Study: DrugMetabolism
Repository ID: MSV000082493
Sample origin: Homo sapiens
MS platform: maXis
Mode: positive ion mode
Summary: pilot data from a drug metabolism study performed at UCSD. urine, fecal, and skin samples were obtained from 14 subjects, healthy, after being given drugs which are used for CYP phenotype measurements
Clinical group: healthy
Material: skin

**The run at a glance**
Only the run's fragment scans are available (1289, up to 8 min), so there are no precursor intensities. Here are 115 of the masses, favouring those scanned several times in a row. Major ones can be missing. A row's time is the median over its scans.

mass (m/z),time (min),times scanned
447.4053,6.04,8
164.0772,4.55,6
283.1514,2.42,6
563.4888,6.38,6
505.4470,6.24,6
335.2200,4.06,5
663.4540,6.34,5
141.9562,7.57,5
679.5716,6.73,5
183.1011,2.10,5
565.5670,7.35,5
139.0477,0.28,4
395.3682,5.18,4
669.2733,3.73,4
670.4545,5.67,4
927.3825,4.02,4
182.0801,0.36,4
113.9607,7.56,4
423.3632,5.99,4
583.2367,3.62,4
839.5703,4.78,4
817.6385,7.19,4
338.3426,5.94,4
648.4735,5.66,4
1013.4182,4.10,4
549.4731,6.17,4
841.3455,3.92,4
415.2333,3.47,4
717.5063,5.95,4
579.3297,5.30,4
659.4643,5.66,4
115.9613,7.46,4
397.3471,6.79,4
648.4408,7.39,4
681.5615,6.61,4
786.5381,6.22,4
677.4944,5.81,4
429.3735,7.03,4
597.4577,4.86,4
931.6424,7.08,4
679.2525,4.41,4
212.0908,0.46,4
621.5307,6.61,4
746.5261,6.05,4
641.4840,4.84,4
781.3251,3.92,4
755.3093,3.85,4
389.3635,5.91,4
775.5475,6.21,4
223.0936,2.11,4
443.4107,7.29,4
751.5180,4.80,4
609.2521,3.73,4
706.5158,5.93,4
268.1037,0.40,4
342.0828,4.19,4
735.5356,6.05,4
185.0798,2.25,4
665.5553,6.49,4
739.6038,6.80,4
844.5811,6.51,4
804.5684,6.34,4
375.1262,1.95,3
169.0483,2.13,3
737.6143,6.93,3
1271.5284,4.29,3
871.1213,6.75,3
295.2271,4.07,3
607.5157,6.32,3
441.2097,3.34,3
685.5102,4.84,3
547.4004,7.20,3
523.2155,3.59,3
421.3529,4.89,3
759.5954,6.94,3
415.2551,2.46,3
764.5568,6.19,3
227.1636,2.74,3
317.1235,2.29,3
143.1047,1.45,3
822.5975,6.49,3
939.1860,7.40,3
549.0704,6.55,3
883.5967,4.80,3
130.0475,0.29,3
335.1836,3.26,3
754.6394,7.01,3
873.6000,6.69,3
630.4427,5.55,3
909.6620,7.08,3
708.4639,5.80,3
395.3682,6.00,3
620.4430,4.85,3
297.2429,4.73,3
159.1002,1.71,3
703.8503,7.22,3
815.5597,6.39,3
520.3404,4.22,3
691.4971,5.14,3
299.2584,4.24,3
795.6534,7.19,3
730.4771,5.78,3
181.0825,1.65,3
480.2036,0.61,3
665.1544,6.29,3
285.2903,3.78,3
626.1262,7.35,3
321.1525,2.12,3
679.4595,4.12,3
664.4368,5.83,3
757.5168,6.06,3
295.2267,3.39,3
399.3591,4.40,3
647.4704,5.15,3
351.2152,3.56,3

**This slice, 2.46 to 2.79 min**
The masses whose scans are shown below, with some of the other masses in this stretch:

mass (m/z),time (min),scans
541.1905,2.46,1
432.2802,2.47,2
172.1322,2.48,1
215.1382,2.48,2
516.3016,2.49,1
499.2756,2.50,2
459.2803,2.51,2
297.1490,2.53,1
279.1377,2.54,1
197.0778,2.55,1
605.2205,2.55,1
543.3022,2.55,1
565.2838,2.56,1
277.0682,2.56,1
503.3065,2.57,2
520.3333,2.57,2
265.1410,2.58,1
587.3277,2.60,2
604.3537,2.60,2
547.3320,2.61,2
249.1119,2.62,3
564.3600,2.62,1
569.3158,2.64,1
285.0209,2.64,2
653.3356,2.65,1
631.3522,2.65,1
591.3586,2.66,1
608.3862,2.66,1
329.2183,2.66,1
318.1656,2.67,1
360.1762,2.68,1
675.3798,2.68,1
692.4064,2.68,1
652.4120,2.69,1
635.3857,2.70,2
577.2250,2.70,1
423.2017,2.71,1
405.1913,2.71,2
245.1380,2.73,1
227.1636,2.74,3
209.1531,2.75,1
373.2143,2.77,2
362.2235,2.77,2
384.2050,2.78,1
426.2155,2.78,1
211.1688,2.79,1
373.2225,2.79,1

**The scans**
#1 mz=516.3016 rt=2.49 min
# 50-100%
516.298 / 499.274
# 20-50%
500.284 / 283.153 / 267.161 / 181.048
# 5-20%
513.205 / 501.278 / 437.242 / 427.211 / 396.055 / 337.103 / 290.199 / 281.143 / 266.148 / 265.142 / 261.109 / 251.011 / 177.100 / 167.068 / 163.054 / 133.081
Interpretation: Neutral losses: NH3 to 499.274.

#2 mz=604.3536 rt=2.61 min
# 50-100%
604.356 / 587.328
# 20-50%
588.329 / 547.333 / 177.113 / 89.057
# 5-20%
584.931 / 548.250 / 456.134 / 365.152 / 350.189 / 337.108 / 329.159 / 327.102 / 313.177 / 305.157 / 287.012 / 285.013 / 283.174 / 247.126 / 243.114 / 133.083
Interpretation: Ion C26H54NO14+, likely [M+NH4]+ of C26H50O14; structure open. A better scan would help confirm this. Estimated probability 0.85.
Possible structures for C26H50O14 [M+NH4]+ (probability): OCCOCCOCCOCCOCCOC1COC2C(OCCOCCOCCOCCOCCO)COC12 (in silico) 8%; O=C(CCCCC(=O)OCCOCCOCCOCCOCCO)OCCOCCOCCOCCOCCO (in silico) 3%; something else 89%
Peak formulas, by exact mass: m/z 604.356 C26H54NO14+ precursor; m/z 587.328 C26H51O14+; m/z 547.333 C24H51O13+; m/z 329.159 C16H25O7+; m/z 313.177 C20H25O3+; m/z 305.157 C14H25O7+; m/z 283.174 C12H27O7+; m/z 243.114 C19H15+; m/z 177.113 C8H17O4+

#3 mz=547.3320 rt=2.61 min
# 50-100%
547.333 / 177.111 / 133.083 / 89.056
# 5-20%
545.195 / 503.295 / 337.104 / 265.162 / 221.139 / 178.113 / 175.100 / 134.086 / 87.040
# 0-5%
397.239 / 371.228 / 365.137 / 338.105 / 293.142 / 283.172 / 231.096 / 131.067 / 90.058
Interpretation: Ion formula probably C24H51O13+. A better scan would help confirm this. Some main peaks are unassigned, so the spectrum may be mixed.

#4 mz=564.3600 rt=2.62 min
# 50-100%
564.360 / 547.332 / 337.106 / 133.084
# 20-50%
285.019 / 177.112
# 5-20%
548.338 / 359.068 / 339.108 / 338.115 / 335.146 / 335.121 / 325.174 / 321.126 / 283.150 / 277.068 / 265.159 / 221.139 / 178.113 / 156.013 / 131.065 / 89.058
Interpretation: Likely dodecaethylene glycol, OCCOCCOCCOCCOCCOCCOCCOCCOCCOCCOCCOCCO (C24H50O13, [M+NH4]+). Estimated probability 0.85.
Possible structures for C24H50O13 [M+NH4]+ (probability): dodecaethylene glycol, OCCOCCOCCOCCOCCOCCOCCOCCOCCOCCOCCOCCO 85%; something else 15%
Peak formulas, by exact mass: m/z 564.360 C24H54NO13+ precursor; m/z 547.332 C24H51O13+; m/z 283.150 C22H19+; m/z 265.159 C19H21O+; m/z 221.139 C10H21O5+; m/z 177.112 C8H17O4+; m/z 156.013 C2H6NO7+; m/z 133.084 C6H13O3+; m/z 89.058 C4H9O2+

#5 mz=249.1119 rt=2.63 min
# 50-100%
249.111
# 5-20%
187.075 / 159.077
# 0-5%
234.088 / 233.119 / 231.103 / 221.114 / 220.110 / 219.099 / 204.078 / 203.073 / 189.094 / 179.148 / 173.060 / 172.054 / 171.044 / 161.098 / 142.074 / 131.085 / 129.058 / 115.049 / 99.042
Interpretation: Ion formula probably C14H17O4+.

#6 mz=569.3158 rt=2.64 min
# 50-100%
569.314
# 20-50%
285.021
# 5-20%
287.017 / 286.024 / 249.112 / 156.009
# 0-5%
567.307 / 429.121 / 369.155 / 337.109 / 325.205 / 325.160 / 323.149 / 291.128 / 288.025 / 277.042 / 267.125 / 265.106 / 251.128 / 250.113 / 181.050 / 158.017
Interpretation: Appears at about the same time as scan 4, and the two masses fit one molecule, C24H50O13, as [M+NH4]+ there and [M+Na]+ here. Likely dodecaethylene glycol, OCCOCCOCCOCCOCCOCCOCCOCCOCCOCCOCCOCCO (C24H50O13, [M+Na]+). This ion alone may not settle the call. Estimated probability 0.76.
Peak formulas, by exact mass: m/z 337.109 C11H22NaO10+; m/z 251.128 C14H19O4+; m/z 249.112 C14H17O4+; m/z 181.050 C9H9O4+

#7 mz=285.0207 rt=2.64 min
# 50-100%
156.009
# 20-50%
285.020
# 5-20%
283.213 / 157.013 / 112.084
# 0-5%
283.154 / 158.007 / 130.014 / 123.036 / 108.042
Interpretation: Likely Sulfachloropyridazine, Nc1ccc(S(=O)(=O)Nc2ccc(Cl)nn2)cc1 (C10H9ClN4O2S, [M+H]+). Estimated probability 0.87. Likely class: Benzene and substituted derivatives.
Possible structures for C10H9ClN4O2S [M+H]+ (probability): Sulfachloropyridazine, Nc1ccc(S(=O)(=O)Nc2ccc(Cl)nn2)cc1 87%; Sulfaclozine, Nc1ccc(S(=O)(=O)Nc2cncc(Cl)n2)cc1 4%; something else 9%

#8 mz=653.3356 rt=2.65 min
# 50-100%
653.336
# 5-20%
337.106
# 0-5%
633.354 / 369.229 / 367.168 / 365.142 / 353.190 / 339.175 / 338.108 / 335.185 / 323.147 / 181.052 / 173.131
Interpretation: Ion formula probably C28H54NaO15+. This ion alone may not settle the call. Estimated probability 0.67.
Peak formulas, by exact mass: m/z 653.336 C28H54NaO15+ precursor; m/z 335.185 C19H27O5+; m/z 173.131 C13H17+

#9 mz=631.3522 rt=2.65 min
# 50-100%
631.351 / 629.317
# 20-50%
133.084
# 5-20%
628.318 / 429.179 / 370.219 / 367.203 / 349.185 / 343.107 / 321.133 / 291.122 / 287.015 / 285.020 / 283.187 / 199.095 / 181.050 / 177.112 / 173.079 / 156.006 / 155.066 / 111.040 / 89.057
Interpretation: Ion formula probably C28H55O15+. This ion alone may not settle the call.

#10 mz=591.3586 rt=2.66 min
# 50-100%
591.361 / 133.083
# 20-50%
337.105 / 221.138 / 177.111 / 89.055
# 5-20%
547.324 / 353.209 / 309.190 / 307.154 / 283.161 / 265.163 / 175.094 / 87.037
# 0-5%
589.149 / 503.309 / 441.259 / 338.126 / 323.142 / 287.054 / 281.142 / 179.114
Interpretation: Composition C26H55O14+; not identified further. A better scan would help confirm this.

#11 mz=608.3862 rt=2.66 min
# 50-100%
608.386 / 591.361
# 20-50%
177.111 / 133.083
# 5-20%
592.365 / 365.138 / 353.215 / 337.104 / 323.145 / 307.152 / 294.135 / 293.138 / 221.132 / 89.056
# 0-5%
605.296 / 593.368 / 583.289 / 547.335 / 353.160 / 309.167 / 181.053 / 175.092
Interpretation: Likely HO-PEG13-OH, OCCOCCOCCOCCOCCOCCOCCOCCOCCOCCOCCOCCOCCO (C26H54O14, [M+NH4]+). Estimated probability 0.78.
Possible structures for C26H54O14 [M+NH4]+ (probability): HO-PEG13-OH, OCCOCCOCCOCCOCCOCCOCCOCCOCCOCCOCCOCCOCCO 78%; something else 22%
Peak formulas, by exact mass: m/z 608.386 C26H58NO14+ precursor; m/z 591.361 C26H55O14+; m/z 547.335 C24H51O13+; m/z 323.145 C17H23O6+; m/z 309.167 C17H25O5+; m/z 307.152 C17H23O5+; m/z 294.135 C15H20NO5+; m/z 293.138 C16H21O5+; m/z 221.132 C17H17+; m/z 177.111 C8H17O4+

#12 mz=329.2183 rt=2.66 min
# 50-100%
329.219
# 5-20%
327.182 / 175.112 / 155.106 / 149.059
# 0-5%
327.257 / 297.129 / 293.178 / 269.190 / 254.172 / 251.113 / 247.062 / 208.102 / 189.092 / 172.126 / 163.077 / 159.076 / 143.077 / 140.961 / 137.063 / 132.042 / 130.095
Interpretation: Ion formula probably C15H29N4O4+. A better scan would help confirm this.

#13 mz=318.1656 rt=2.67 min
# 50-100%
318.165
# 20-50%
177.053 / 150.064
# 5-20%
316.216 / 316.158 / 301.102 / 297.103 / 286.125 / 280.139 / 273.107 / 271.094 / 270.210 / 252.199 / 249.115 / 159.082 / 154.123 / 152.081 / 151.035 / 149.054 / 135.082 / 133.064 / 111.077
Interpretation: Ion formula probably C13H24N3O6+. The call may need more than this one scan.

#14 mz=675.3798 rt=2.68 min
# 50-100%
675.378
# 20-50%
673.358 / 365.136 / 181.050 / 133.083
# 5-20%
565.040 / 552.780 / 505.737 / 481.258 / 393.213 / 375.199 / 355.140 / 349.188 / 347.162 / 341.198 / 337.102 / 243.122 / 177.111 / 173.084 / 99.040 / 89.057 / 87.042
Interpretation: Ion formula probably C30H59O16+. This ion alone may not settle the call.

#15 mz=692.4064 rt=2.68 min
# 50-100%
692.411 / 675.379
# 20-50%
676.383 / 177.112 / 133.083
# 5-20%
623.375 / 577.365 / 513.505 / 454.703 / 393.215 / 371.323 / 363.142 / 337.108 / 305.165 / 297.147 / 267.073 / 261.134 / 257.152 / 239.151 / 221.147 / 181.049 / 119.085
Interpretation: Ion C30H62NO16+, likely [M+NH4]+ of C30H58O16; structure open. A better scan would help confirm this. Estimated probability 0.84.
Possible structures for C30H58O16 [M+NH4]+ (probability): OCCOCCOCCOCCOCCOCCOC1COC2C(OCCOCCOCCOCCOCCOCCO)COC12 (in silico) 7%; O=C(O)CCCCC(=O)OCCOCCOCCOCCOCCOCCOCCOCCOCCOCCOCCOCCO 3%; O=C(CCCCC(=O)OCCOCCOCCOCCOCCOCCO)OCCOCCOCCOCCOCCOCCO (in silico) 3%; something else 87%
Peak formulas, by exact mass: m/z 692.411 C30H62NO16+ precursor; m/z 675.379 C30H59O16+; m/z 363.142 C19H23O7+; m/z 297.147 C19H21O3+; m/z 257.152 C17H21O2+; m/z 181.049 C9H9O4+; m/z 177.112 C8H17O4+; m/z 119.085 C9H11+

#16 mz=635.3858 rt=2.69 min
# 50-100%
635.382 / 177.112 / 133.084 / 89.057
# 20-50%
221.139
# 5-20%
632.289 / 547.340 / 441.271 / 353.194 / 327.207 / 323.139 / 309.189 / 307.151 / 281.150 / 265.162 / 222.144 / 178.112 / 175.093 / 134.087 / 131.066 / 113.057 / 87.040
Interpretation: [M+H]+ of C28H58O15; best candidate, uncertain: HO-PEG14-OH, OCCOCCOCCOCCOCCOCCOCCOCCOCCOCCOCCOCCOCCOCCO. Estimated probability 0.64. Likely class: Organooxygen compounds.
Possible structures for C28H58O15 [M+H]+ (probability): HO-PEG14-OH, OCCOCCOCCOCCOCCOCCOCCOCCOCCOCCOCCOCCOCCOCCO 64%; something else 36%
Peak formulas, by exact mass: m/z 635.382 C28H59O15+ precursor; m/z 441.271 C20H41O10+; m/z 327.207 C25H27+; m/z 309.189 C14H29O7+; m/z 307.151 C17H23O5+; m/z 281.150 C19H21O2+; m/z 265.162 C12H25O6+; m/z 221.139 C10H21O5+; m/z 177.112 C8H17O4+; m/z 133.084 C6H13O3+

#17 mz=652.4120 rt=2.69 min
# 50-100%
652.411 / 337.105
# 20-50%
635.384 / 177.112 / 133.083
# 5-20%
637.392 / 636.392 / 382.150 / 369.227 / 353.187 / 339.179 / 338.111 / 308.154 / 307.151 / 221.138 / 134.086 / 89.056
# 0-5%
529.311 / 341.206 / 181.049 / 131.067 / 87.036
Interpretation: Appears at about the same time as scan 16, and the two masses fit one molecule, C28H58O15, as [M+H]+ there and [M+NH4]+ here. The ion is then C28H62NO15+.

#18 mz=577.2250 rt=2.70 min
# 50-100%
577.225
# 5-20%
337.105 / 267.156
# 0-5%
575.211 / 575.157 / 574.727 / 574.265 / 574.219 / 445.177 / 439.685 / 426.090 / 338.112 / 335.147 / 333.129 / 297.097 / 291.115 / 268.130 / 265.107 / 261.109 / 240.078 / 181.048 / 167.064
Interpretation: Ion C27H38NaO12+, likely [M+Na]+ of C27H38O12; structure open. This ion alone may not settle the call. Estimated probability 0.82.
Peak formulas, by exact mass: m/z 577.225 C27H38NaO12+ precursor; m/z 445.177 C22H30NaO8+; m/z 337.105 C18H18NaO5+; m/z 297.097 C14H17O7+; m/z 265.107 C14H17O5+

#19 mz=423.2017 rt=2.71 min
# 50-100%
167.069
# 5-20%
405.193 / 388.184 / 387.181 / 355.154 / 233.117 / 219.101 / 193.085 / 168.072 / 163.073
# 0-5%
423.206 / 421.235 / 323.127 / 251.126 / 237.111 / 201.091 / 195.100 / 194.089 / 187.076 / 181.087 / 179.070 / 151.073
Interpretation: [M+H]+ of C22H30O8; best candidate, uncertain: 5,5'-Dimethoxysecoisolariciresinol, COc1cc(CC(CO)C(CO)Cc2cc(OC)c(O)c(OC)c2)cc(OC)c1O. Estimated probability 0.58. Likely class: Dibenzylbutane lignans.
Possible structures for C22H30O8 [M+H]+ (probability): 5,5'-Dimethoxysecoisolariciresinol, COc1cc(CC(CO)C(CO)Cc2cc(OC)c(O)c(OC)c2)cc(OC)c1O 58%; something else 42%
Peak formulas, by exact mass: m/z 405.193 C22H29O7+; m/z 387.181 C22H27O6+; m/z 355.154 C21H23O5+; m/z 251.126 C14H19O4+; m/z 237.111 C13H17O4+; m/z 233.117 C14H17O3+; m/z 219.101 C13H15O3+; m/z 193.085 C11H13O3+; m/z 181.087 C10H13O3+; m/z 167.069 C9H11O3+; m/z 163.073 C10H11O2+; m/z 151.073 C9H11O2+

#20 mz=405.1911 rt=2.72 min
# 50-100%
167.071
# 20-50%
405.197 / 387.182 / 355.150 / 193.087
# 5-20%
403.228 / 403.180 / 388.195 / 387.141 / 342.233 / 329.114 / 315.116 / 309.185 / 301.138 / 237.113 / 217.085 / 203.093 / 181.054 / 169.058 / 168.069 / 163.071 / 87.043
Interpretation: Comes out with scan 19, and the two masses fit one molecule, C22H30O8, as [M+H]+ there and [M+H-H2O]+ here. The ion is then C22H29O7+.

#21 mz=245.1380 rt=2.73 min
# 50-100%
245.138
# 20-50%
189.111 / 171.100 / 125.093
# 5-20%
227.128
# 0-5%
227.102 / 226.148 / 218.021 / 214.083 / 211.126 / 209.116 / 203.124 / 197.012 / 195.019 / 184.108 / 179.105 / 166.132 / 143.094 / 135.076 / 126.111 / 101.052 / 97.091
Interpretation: Ion formula probably C12H21O5+. Estimated probability 0.64.
Peak formulas, by exact mass: m/z 245.138 C12H21O5+ precursor; m/z 227.128 C12H19O4+; m/z 209.116 C12H17O3+; m/z 189.111 C9H17O4+; m/z 179.105 C11H15O2+; m/z 171.100 C9H15O3+

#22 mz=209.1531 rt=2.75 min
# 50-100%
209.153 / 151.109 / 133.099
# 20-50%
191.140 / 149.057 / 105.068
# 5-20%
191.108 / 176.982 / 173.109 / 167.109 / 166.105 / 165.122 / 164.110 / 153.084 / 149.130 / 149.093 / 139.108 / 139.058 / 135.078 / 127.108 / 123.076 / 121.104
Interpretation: Ion formula probably C13H21O2+. Some main peaks are unassigned, so the spectrum may be mixed.

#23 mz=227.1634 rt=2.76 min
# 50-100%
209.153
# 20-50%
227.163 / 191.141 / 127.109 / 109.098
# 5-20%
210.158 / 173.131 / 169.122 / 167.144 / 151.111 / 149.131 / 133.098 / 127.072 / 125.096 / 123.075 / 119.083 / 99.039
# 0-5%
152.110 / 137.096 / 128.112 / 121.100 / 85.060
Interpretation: Ion C13H23O3+, likely [M+H]+ of C13H22O3; structure open. Estimated probability 0.87.
Possible structures for C13H22O3 [M+H]+ (probability): 6,6-dimethyl-2,5,10-undecanetrione, CC(=O)CCCC(C)(C)C(=O)CCC(C)=O 19%; something else 81%
Peak formulas, by exact mass: m/z 227.163 C13H23O3+ precursor; m/z 209.153 C13H21O2+; m/z 191.141 C13H19O+; m/z 173.131 C13H17+; m/z 169.122 C10H17O2+; m/z 151.111 C10H15O+; m/z 149.131 C11H17+; m/z 125.096 C8H13O+; m/z 121.100 C9H13+; m/z 119.083 C9H11+

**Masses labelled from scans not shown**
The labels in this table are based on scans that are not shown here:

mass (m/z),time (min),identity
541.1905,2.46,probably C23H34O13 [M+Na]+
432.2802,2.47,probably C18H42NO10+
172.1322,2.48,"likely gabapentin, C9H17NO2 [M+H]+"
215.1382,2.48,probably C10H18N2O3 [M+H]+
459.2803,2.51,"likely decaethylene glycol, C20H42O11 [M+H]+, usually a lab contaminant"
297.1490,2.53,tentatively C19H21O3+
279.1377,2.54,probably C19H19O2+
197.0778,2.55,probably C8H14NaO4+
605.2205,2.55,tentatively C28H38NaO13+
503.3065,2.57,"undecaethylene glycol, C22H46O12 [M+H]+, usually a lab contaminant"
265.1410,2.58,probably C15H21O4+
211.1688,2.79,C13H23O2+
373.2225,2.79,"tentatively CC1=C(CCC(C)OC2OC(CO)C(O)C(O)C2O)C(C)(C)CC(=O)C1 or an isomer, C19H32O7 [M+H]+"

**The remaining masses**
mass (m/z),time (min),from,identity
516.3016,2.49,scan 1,not assigned
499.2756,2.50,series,"likely a PEG-type polymer or detergent, one of a series with steps of C2H4O"
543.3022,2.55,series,"likely a PEG-type polymer or detergent, one of a series with steps of C2H4O"
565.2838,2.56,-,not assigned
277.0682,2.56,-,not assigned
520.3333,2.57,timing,"probably [M+NH4]+ of the molecule that gives 503.3065 (undecaethylene glycol), usually a lab contaminant"
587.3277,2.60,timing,probably [M+H]+ of the molecule that gives 604.3537 (C26H50O14)
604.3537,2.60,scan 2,probably C26H50O14 [M+NH4]+
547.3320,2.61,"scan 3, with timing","probably [M+H]+ of the molecule that gives 564.3600 (likely dodecaethylene glycol), usually a lab contaminant"
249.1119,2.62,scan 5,tentatively C14H17O4+
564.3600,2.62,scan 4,"likely dodecaethylene glycol, C24H50O13 [M+NH4]+, usually a lab contaminant"
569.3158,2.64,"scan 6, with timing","probably [M+Na]+ of the molecule that gives 564.3600 (likely dodecaethylene glycol), usually a lab contaminant"
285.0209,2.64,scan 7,"likely Sulfachloropyridazine, C10H9ClN4O2S [M+H]+, often an added standard"
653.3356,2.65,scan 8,tentatively C28H54NaO15+
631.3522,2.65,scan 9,"tentatively C28H55O15+, in a PEG-type series, so probably a contaminant"
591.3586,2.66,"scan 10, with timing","probably [M+H]+ of the molecule that gives 608.3862 (likely HO-PEG13-OH), usually a lab contaminant"
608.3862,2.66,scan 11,"likely HO-PEG13-OH, C26H54O14 [M+NH4]+, usually a lab contaminant"
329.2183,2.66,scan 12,tentatively C15H29N4O4+
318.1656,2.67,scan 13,tentatively C13H24N3O6+
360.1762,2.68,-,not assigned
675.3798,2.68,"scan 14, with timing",probably [M+H]+ of the molecule that gives 692.4064 (C30H58O16)
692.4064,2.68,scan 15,probably C30H58O16 [M+NH4]+
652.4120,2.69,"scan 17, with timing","probably [M+NH4]+ of the molecule that gives 635.3857 (tentatively HO-PEG14-OH), usually a lab contaminant"
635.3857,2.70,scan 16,"tentatively HO-PEG14-OH, C28H58O15 [M+H]+, usually a lab contaminant"
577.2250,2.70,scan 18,probably C27H38O12 [M+Na]+
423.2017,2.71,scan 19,"tentatively 5,5'-Dimethoxysecoisolariciresinol, C22H30O8 [M+H]+"
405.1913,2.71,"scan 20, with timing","probably [M+H-H2O]+ of the molecule that gives 423.2017 (tentatively 5,5'-Dimethoxysecoisolariciresinol)"
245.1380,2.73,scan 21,tentatively C12H21O5+
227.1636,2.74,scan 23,probably C13H22O3 [M+H]+
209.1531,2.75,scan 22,tentatively C13H21O2+ (the spectrum may be mixed)
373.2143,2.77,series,"likely a PEG-type polymer or detergent, one of a series with steps of C2H4O"
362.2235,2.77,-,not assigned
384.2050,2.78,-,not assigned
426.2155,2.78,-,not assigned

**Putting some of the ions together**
- At 2.57 min, 2 masses probably come from one molecule, undecaethylene glycol (C22H46O12), usually a lab contaminant: 503.3065 [M+H]+ and 520.3333 [M+NH4]+.
- At 2.60 min, 2 masses probably come from one molecule, C26H50O14: 604.3537 [M+NH4]+ and 587.3277 [M+H]+.
- At 2.62 min, 3 masses probably come from one molecule, likely dodecaethylene glycol (C24H50O13), usually a lab contaminant: 564.3600 [M+NH4]+, 547.3320 [M+H]+ and 569.3158 [M+Na]+.
- At 2.66 min, 2 masses probably come from one molecule, likely HO-PEG13-OH (C26H54O14), usually a lab contaminant: 608.3862 [M+NH4]+ and 591.3586 [M+H]+.
- At 2.68 min, 2 masses probably come from one molecule, C30H58O16: 692.4064 [M+NH4]+ and 675.3798 [M+H]+.
- At 2.70 min, 2 masses probably come from one molecule, tentatively HO-PEG14-OH (C28H58O15), usually a lab contaminant: 635.3857 [M+H]+ and 652.4120 [M+NH4]+.
- At 2.71 min, 2 masses probably come from one molecule, tentatively 5,5'-Dimethoxysecoisolariciresinol (C22H30O8): 423.2017 [M+H]+ and 405.1913 [M+H-H2O]+.